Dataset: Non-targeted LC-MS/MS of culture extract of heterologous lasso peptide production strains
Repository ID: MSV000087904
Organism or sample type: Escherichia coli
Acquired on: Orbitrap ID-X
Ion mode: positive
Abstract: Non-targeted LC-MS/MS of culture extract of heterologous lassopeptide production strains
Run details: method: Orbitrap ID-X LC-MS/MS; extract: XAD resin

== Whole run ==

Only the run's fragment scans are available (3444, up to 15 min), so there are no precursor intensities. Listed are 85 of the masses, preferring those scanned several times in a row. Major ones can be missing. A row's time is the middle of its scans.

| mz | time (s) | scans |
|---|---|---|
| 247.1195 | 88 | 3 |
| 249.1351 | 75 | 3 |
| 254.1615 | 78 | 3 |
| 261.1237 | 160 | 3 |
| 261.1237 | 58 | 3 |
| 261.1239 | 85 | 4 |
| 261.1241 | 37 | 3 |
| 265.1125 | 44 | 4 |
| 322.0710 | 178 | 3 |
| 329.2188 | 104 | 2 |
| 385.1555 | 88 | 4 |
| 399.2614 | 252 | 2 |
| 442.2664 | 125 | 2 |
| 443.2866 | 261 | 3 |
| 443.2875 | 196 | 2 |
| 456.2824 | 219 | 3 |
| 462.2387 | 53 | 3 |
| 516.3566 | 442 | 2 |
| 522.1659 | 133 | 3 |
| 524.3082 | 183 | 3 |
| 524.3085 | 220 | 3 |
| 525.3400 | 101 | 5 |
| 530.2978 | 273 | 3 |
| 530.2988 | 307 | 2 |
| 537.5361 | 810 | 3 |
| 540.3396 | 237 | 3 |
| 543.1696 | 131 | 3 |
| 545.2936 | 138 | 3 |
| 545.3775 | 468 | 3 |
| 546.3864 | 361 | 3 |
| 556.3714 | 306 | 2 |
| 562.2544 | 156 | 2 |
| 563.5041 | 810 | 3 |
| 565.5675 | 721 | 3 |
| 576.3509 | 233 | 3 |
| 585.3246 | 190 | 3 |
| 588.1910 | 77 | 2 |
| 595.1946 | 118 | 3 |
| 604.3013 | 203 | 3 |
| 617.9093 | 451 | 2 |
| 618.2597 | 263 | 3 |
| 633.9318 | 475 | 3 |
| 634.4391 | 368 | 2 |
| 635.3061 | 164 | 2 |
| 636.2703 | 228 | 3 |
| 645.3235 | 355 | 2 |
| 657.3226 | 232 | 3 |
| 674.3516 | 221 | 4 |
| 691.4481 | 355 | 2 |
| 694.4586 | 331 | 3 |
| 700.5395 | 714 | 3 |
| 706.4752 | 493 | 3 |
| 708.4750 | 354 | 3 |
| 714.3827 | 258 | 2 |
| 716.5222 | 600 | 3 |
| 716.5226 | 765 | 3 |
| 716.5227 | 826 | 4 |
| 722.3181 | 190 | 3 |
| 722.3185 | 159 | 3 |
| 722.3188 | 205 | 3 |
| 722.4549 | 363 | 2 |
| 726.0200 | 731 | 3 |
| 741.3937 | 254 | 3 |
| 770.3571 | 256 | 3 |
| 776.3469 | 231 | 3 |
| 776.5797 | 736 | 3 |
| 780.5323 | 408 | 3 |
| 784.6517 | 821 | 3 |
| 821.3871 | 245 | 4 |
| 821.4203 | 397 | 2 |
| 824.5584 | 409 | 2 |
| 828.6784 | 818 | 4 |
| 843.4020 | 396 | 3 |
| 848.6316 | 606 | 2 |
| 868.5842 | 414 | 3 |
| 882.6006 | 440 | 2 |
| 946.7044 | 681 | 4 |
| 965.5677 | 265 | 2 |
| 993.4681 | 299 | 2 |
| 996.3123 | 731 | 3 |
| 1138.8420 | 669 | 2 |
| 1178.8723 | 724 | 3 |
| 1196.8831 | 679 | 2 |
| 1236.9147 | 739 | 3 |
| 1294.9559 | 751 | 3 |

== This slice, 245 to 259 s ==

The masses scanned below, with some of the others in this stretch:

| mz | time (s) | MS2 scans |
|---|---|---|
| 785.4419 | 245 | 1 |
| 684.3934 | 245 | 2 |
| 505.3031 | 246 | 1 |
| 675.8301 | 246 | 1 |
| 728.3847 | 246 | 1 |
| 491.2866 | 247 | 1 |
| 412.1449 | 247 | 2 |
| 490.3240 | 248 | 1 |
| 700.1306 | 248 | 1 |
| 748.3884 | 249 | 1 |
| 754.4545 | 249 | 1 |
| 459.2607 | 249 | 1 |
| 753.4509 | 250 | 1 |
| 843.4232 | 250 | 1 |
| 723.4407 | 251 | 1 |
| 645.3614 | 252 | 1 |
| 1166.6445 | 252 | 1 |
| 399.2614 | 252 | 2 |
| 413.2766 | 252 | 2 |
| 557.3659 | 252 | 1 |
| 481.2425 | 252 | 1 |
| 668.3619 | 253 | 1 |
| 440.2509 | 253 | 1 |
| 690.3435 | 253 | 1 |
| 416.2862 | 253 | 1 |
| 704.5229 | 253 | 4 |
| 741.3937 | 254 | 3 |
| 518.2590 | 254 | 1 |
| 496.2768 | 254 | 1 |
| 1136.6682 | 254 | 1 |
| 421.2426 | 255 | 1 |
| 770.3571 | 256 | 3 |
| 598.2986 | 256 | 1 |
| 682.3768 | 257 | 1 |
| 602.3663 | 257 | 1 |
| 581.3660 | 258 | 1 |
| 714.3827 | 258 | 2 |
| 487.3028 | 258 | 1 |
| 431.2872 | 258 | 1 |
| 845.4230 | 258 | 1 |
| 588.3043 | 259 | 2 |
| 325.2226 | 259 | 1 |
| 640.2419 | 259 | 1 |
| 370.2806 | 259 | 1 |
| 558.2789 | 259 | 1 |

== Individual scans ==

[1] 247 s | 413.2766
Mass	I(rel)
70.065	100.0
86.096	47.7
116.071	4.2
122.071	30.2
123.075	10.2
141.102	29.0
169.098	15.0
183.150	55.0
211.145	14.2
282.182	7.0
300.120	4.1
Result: Ion C20H37N4O5+, likely [M+H]+ of C20H36N4O5; structure open. Likely class: Polypeptides.
Peak assignments: 70.065 C4H8N+; 86.096 C5H12N+; 116.071 C5H10NO2+; 122.071 C6H8N3+; 141.102 C7H13N2O+; 169.098 C8H13N2O2+; 183.150 C10H19N2O+; 211.145 C11H19N2O2+; 282.182 C14H24N3O3+

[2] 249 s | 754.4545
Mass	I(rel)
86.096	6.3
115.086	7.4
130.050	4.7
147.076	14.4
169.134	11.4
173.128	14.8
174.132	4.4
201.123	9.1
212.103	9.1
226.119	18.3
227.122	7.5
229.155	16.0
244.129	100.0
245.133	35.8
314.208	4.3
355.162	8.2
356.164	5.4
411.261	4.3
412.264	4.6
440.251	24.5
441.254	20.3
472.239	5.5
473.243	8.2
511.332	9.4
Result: Ion C35H61N8O10+, likely [M+H]+ of C35H60N8O10; structure open. What was isolated is the M+1 isotope of that ion.

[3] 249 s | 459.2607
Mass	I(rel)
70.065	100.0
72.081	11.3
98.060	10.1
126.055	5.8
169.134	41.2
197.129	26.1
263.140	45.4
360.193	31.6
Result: Ion C24H35N4O5+, likely [M+H]+ of C24H34N4O5; structure open. Likely class: Polypeptides.
Peak assignments: 70.065 C4H8N+; 72.081 C4H10N+; 98.060 C5H8NO+; 126.055 C6H8NO2+; 169.134 C9H17N2O+; 197.129 C10H17N2O2+; 263.140 C14H19N2O3+; 360.193 C19H26N3O4+ loss of C5H9NO
Chance of each structure for C24H34N4O5 [M+H]+: CC(C)C(N)C(=O)N1CCCC1C(=O)N1CCCC1C(=O)NC(Cc1ccccc1)C(=O)O (in silico) 0.22; not listed 0.78

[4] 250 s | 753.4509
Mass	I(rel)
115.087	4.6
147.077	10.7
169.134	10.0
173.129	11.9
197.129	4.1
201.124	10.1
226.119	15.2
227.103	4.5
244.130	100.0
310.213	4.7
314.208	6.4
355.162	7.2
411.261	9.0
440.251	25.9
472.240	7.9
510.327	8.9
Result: Ion C35H61N8O10+, likely [M+H]+ of C35H60N8O10; structure open. Likely class: Polypeptides.
Peak assignments: 115.087 C5H11N2O+; 147.077 C5H11N2O3+; 169.134 C9H17N2O+; 173.129 C8H17N2O2+; 197.129 C10H17N2O2+; 201.124 C9H17N2O3+; 226.119 C10H16N3O3+; 310.213 C16H28N3O3+; 472.240 C20H34N5O8+

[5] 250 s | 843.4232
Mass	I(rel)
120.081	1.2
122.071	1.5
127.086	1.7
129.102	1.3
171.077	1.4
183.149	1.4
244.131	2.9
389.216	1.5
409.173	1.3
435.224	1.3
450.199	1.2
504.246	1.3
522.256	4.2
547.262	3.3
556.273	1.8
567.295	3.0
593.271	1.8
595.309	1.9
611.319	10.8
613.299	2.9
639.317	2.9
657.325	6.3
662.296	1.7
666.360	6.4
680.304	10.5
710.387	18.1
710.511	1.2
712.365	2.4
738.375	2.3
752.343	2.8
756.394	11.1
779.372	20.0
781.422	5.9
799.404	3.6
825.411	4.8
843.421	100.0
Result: Mass differences fit H2O to 825.411. Fragments with one fitting formula: 171.077 C7H11N2O3+, 129.102 C6H13N2O+, 122.071 C6H8N3+, 120.081 C8H10N+. No formula scored well. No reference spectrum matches.

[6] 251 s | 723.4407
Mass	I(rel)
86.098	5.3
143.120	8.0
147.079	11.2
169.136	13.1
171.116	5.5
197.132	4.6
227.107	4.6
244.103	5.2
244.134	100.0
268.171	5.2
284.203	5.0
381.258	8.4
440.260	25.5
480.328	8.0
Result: Ion C34H59N8O9+, likely [M+H]+ of C34H58N8O9; structure open.
Peak assignments: 147.079 C8H9N3+•; 197.132 C15H17+; 227.107 C15H15O2+; 244.134 C15H18NO2+; 268.171 C18H22NO+

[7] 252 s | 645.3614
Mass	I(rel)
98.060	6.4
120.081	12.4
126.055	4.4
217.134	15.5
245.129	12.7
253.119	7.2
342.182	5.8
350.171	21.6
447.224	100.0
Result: Ion C32H49N6O8+, likely [M+H]+ of C32H48N6O8; structure open. Likely class: Polypeptides.
Peak assignments: 98.060 C5H8NO+; 120.081 C8H10N+; 126.055 C6H8NO2+; 217.134 C13H17N2O+; 245.129 C14H17N2O2+; 342.182 C19H24N3O3+; 350.171 C17H24N3O5+; 447.224 C22H31N4O6+
Chance of each structure for C32H48N6O8 [M+H]+: CC(C)C(N)C(=O)NC(C(=O)N1CCCC1C(=O)N1CCCC1C(=O)NC(Cc1ccccc1)C(=O)NC(CO)C(=O)O)C(C)C (in silico) 0.09; CCC(N)C(=O)NC(C(=O)N1CCCC1C(=O)N1CCCC1C(=O)NC(Cc1ccccc1)C(=O)NC(CO)C(=O)O)C(C)CC (in silico) 0.05; not listed 0.86

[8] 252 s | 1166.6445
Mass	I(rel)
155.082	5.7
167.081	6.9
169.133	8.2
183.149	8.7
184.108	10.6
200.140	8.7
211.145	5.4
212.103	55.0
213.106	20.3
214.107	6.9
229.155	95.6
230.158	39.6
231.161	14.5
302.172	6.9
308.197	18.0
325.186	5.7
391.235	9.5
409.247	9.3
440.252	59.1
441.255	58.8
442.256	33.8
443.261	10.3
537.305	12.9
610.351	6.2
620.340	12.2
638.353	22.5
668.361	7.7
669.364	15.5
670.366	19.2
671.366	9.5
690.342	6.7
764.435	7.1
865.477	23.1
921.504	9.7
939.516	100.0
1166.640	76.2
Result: Fragments with one fitting formula: 155.082 C7H11N2O2+. No formula scored well. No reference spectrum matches.

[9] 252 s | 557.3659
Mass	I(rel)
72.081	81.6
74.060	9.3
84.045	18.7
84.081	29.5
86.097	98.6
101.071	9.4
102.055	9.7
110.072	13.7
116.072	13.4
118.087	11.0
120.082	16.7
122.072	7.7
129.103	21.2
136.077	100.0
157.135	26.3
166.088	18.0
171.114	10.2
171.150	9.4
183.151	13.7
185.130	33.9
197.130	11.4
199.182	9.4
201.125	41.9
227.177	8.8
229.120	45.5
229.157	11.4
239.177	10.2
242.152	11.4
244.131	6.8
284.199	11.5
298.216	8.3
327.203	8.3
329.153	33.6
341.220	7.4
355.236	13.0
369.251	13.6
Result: Tentative composition C26H49N6O7+.
Peak assignments: 72.081 C4H10N+; 74.060 C3H8NO+; 84.045 C4H6NO+; 84.081 C5H10N+; 86.097 C5H12N+; 101.071 C4H9N2O+; 102.055 C4H8NO2+; 110.072 C5H8N3+; 116.072 C5H10NO2+; 118.087 C5H12NO2+; 120.082 C8H10N+; 122.072 C6H8N3+; 129.103 C6H13N2O+; 136.077 C8H10NO+; 171.150 C9H19N2O+; 229.120 C11H13N6+; 229.157 C14H19N3+•; 298.216 C20H28NO+; 327.203 C15H27N4O4+

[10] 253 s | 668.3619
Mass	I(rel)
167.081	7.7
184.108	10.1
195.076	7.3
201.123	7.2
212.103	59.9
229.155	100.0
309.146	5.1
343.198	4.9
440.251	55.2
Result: Ion C30H50N7O10+, likely [M+H]+ of C30H49N7O10; structure open. Likely class: Peptidomimetics.
Peak assignments: 167.081 C8H11N2O2+; 184.108 C8H14N3O2+; 195.076 C9H11N2O3+; 201.123 C9H17N2O3+; 212.103 C9H14N3O3+; 229.155 C11H21N2O3+; 309.146 C16H17N6O+; 343.198 C15H27N4O5+

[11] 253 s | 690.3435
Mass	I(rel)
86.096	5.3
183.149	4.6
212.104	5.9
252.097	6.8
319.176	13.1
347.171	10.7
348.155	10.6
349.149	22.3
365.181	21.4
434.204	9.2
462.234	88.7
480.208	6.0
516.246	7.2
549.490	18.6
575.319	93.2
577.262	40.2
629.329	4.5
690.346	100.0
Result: Elutes with scan 10, and the two masses fit one molecule, C30H49N7O10, as [M+H]+ there and [M+Na]+ here. That would make the ion C30H49N7NaO10+.
Peak assignments: 86.096 C5H12N+; 183.149 C10H19N2O+; 212.104 C12H15NNaO+; 629.329 C29H46N6NaO8+ loss of CH3NO2; 690.346 C30H49N7NaO10+ precursor

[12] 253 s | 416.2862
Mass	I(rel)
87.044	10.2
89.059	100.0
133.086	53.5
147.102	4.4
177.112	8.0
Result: Ion C18H42NO9+, likely [M+NH4]+ of C18H38O9; structure open. Likely class: Organooxygen compounds.
Peak assignments: 87.044 C4H7O2+; 89.059 C4H9O2+; 147.102 C7H15O3+; 177.112 C8H17O4+
Chance of each structure for C18H38O9 [M+NH4]+: 3,6,9,12,15,18,21,24-octaoxahexacosan-1-ol, CCOCCOCCOCCOCCOCCOCCOCCOCCO 0.23; not listed 0.77

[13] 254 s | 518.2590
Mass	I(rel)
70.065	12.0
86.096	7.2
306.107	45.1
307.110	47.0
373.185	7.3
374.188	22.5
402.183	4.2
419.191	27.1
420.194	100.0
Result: Ion C23H37N5NaO7+, likely [M+Na]+ of C23H37N5O7; structure open.
Peak assignments: 70.065 C4H8N+; 86.096 C5H12N+; 306.107 C12H17N3NaO5+; 374.188 C14H29N3NaO7+

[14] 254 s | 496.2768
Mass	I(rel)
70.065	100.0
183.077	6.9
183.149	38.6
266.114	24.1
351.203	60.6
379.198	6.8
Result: Appears at about the same time as scan 13, and the two masses fit one molecule, C23H37N5O7, as [M+Na]+ there and [M+H]+ here. That would make the ion C23H38N5O7+.
Peak assignments: 70.065 C4H8N+; 183.077 C8H11N2O3+; 183.149 C10H19N2O+; 266.114 C12H16N3O4+; 351.203 C17H27N4O4+; 379.198 C18H27N4O5+
Chance of each structure for C23H37N5O7 [M+H]+: CCC(C)C(NC(=O)C1CCCN1C(=O)CNC(=O)C1CCC(=O)N1)C(=O)NC(C(=O)O)C(C)C (in silico) 0.08; CC(C)CC(NC(=O)C1CCCN1C(=O)CNC(=O)C1CCC(=O)N1)C(=O)NC(C(=O)O)C(C)C (in silico) 0.06; not listed 0.86

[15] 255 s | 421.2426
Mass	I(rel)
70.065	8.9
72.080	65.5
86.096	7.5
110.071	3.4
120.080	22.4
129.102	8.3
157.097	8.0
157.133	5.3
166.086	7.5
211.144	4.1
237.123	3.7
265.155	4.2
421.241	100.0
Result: Comes out with scan 12, and the two masses fit one molecule, C18H38O9, as [M+NH4]+ there and [M+Na]+ here. From this scan alone: Fragments with one fitting formula: 120.080 C8H10N+, 110.071 C5H8N3+, 86.096 C5H12N+, 72.080 C4H10N+, 70.065 C4H8N+. Possible markers: 120.080 (phenylalanine immonium). No formula scored well. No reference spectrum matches.

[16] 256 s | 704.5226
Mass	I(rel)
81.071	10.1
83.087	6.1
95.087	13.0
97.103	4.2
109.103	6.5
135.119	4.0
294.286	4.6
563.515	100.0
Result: Ion formula C38H75NO8P+; adduct and structure open. Likely class: Glycerophospholipids.
Peak assignments: 563.515 C33H72O4P+

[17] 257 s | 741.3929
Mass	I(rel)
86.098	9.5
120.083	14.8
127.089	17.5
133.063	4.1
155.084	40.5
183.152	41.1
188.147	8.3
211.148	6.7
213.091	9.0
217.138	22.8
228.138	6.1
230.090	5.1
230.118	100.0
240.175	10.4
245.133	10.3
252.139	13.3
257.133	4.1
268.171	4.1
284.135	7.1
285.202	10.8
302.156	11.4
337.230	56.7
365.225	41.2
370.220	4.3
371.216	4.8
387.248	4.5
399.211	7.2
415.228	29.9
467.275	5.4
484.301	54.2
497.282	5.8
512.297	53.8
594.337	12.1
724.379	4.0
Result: Ion C36H53N8O9+, likely [M+H]+ of C36H52N8O9; structure open.
Peak assignments: 211.148 C16H19+; 213.091 C14H13O2+; 228.138 C15H18NO+; 230.118 C14H16NO2+; 240.175 C17H22N+; 245.133 C19H17+; 252.139 C17H18NO+; 268.171 C18H22NO+; 285.202 C12H25N6O2+; 337.230 C11H29N8O4+; 371.216 C14H27N8O4+
Chance of each structure for C36H52N8O9 [M+H]+: CCC(C)C(NC(=O)C1CCCN1C(=O)CNC(=O)C1CCCN1C(=O)C(N)Cc1ccccc1)C(=O)N1CCCC1C(=O)NC(CC(N)=O)C(=O)O 0.48; not listed 0.52

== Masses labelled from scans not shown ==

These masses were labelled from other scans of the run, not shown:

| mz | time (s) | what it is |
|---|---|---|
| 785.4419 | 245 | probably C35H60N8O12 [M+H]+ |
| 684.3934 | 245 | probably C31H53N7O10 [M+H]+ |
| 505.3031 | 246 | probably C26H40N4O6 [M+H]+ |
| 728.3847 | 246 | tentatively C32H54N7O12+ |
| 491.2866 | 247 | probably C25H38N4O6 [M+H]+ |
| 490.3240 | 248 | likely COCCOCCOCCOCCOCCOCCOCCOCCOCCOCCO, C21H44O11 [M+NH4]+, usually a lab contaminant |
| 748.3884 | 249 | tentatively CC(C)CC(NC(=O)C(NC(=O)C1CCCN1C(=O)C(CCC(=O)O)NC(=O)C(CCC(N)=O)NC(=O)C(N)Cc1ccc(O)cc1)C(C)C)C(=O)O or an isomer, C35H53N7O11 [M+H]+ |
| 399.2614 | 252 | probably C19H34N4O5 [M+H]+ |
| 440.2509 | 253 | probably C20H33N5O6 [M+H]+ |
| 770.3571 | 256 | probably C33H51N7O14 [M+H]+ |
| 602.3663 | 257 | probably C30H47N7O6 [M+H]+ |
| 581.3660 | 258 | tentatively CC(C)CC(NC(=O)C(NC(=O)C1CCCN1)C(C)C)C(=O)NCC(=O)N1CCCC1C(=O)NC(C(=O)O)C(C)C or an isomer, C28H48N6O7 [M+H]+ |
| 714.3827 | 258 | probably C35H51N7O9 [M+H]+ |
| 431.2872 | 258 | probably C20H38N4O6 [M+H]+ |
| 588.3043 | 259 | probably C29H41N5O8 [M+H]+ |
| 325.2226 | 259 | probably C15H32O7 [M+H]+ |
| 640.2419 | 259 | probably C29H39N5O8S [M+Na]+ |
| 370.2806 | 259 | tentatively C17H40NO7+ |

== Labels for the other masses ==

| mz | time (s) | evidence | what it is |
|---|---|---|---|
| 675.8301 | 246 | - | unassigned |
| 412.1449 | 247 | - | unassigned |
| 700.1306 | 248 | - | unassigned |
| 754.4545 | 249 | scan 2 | perhaps an isotope peak of C35H61N8O10+ |
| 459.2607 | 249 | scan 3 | probably C24H34N4O5 [M+H]+ |
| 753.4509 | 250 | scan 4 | probably C35H60N8O10 [M+H]+ |
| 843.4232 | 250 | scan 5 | unassigned |
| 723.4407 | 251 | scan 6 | probably C34H58N8O9 [M+H]+ |
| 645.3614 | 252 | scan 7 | probably C32H48N6O8 [M+H]+ |
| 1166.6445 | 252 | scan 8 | unassigned |
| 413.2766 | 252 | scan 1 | probably C20H36N4O5 [M+H]+ |
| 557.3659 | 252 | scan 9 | tentatively C26H49N6O7+ |
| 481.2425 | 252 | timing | probably [M+Na]+ of the molecule that gives 459.2607 (C24H34N4O5) |
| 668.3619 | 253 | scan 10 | probably C30H49N7O10 [M+H]+ |
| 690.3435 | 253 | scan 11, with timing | probably [M+Na]+ of the molecule that gives 668.3619 (C30H49N7O10) |
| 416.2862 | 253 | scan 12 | probably C18H38O9 [M+NH4]+ |
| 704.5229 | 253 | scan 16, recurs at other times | C38H75NO8P+ (perhaps background, or a peak's tail) |
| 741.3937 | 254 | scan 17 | probably C36H52N8O9 [M+H]+ |
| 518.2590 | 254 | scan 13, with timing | probably [M+Na]+ of the molecule that gives 496.2768 (C23H37N5O7) |
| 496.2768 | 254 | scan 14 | probably C23H37N5O7 [M+H]+ |
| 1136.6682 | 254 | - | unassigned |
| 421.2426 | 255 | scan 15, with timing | probably [M+Na]+ of the molecule that gives 416.2862 (C18H38O9) |
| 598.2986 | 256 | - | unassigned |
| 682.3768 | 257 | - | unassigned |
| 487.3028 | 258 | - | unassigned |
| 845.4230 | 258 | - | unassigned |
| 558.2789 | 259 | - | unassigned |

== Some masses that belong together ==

- At 249 s, 2 masses probably come from one molecule, C24H34N4O5: 459.2607 [M+H]+ and 481.2425 [M+Na]+.
- At 253 s, 2 masses probably come from one molecule, C30H49N7O10: 668.3619 [M+H]+ and 690.3435 [M+Na]+.
- At 253 s, 2 masses probably come from one molecule, C18H38O9: 416.2862 [M+NH4]+ and 421.2426 [M+Na]+.
- At 254 s, 2 masses probably come from one molecule, C23H37N5O7: 496.2768 [M+H]+ and 518.2590 [M+Na]+.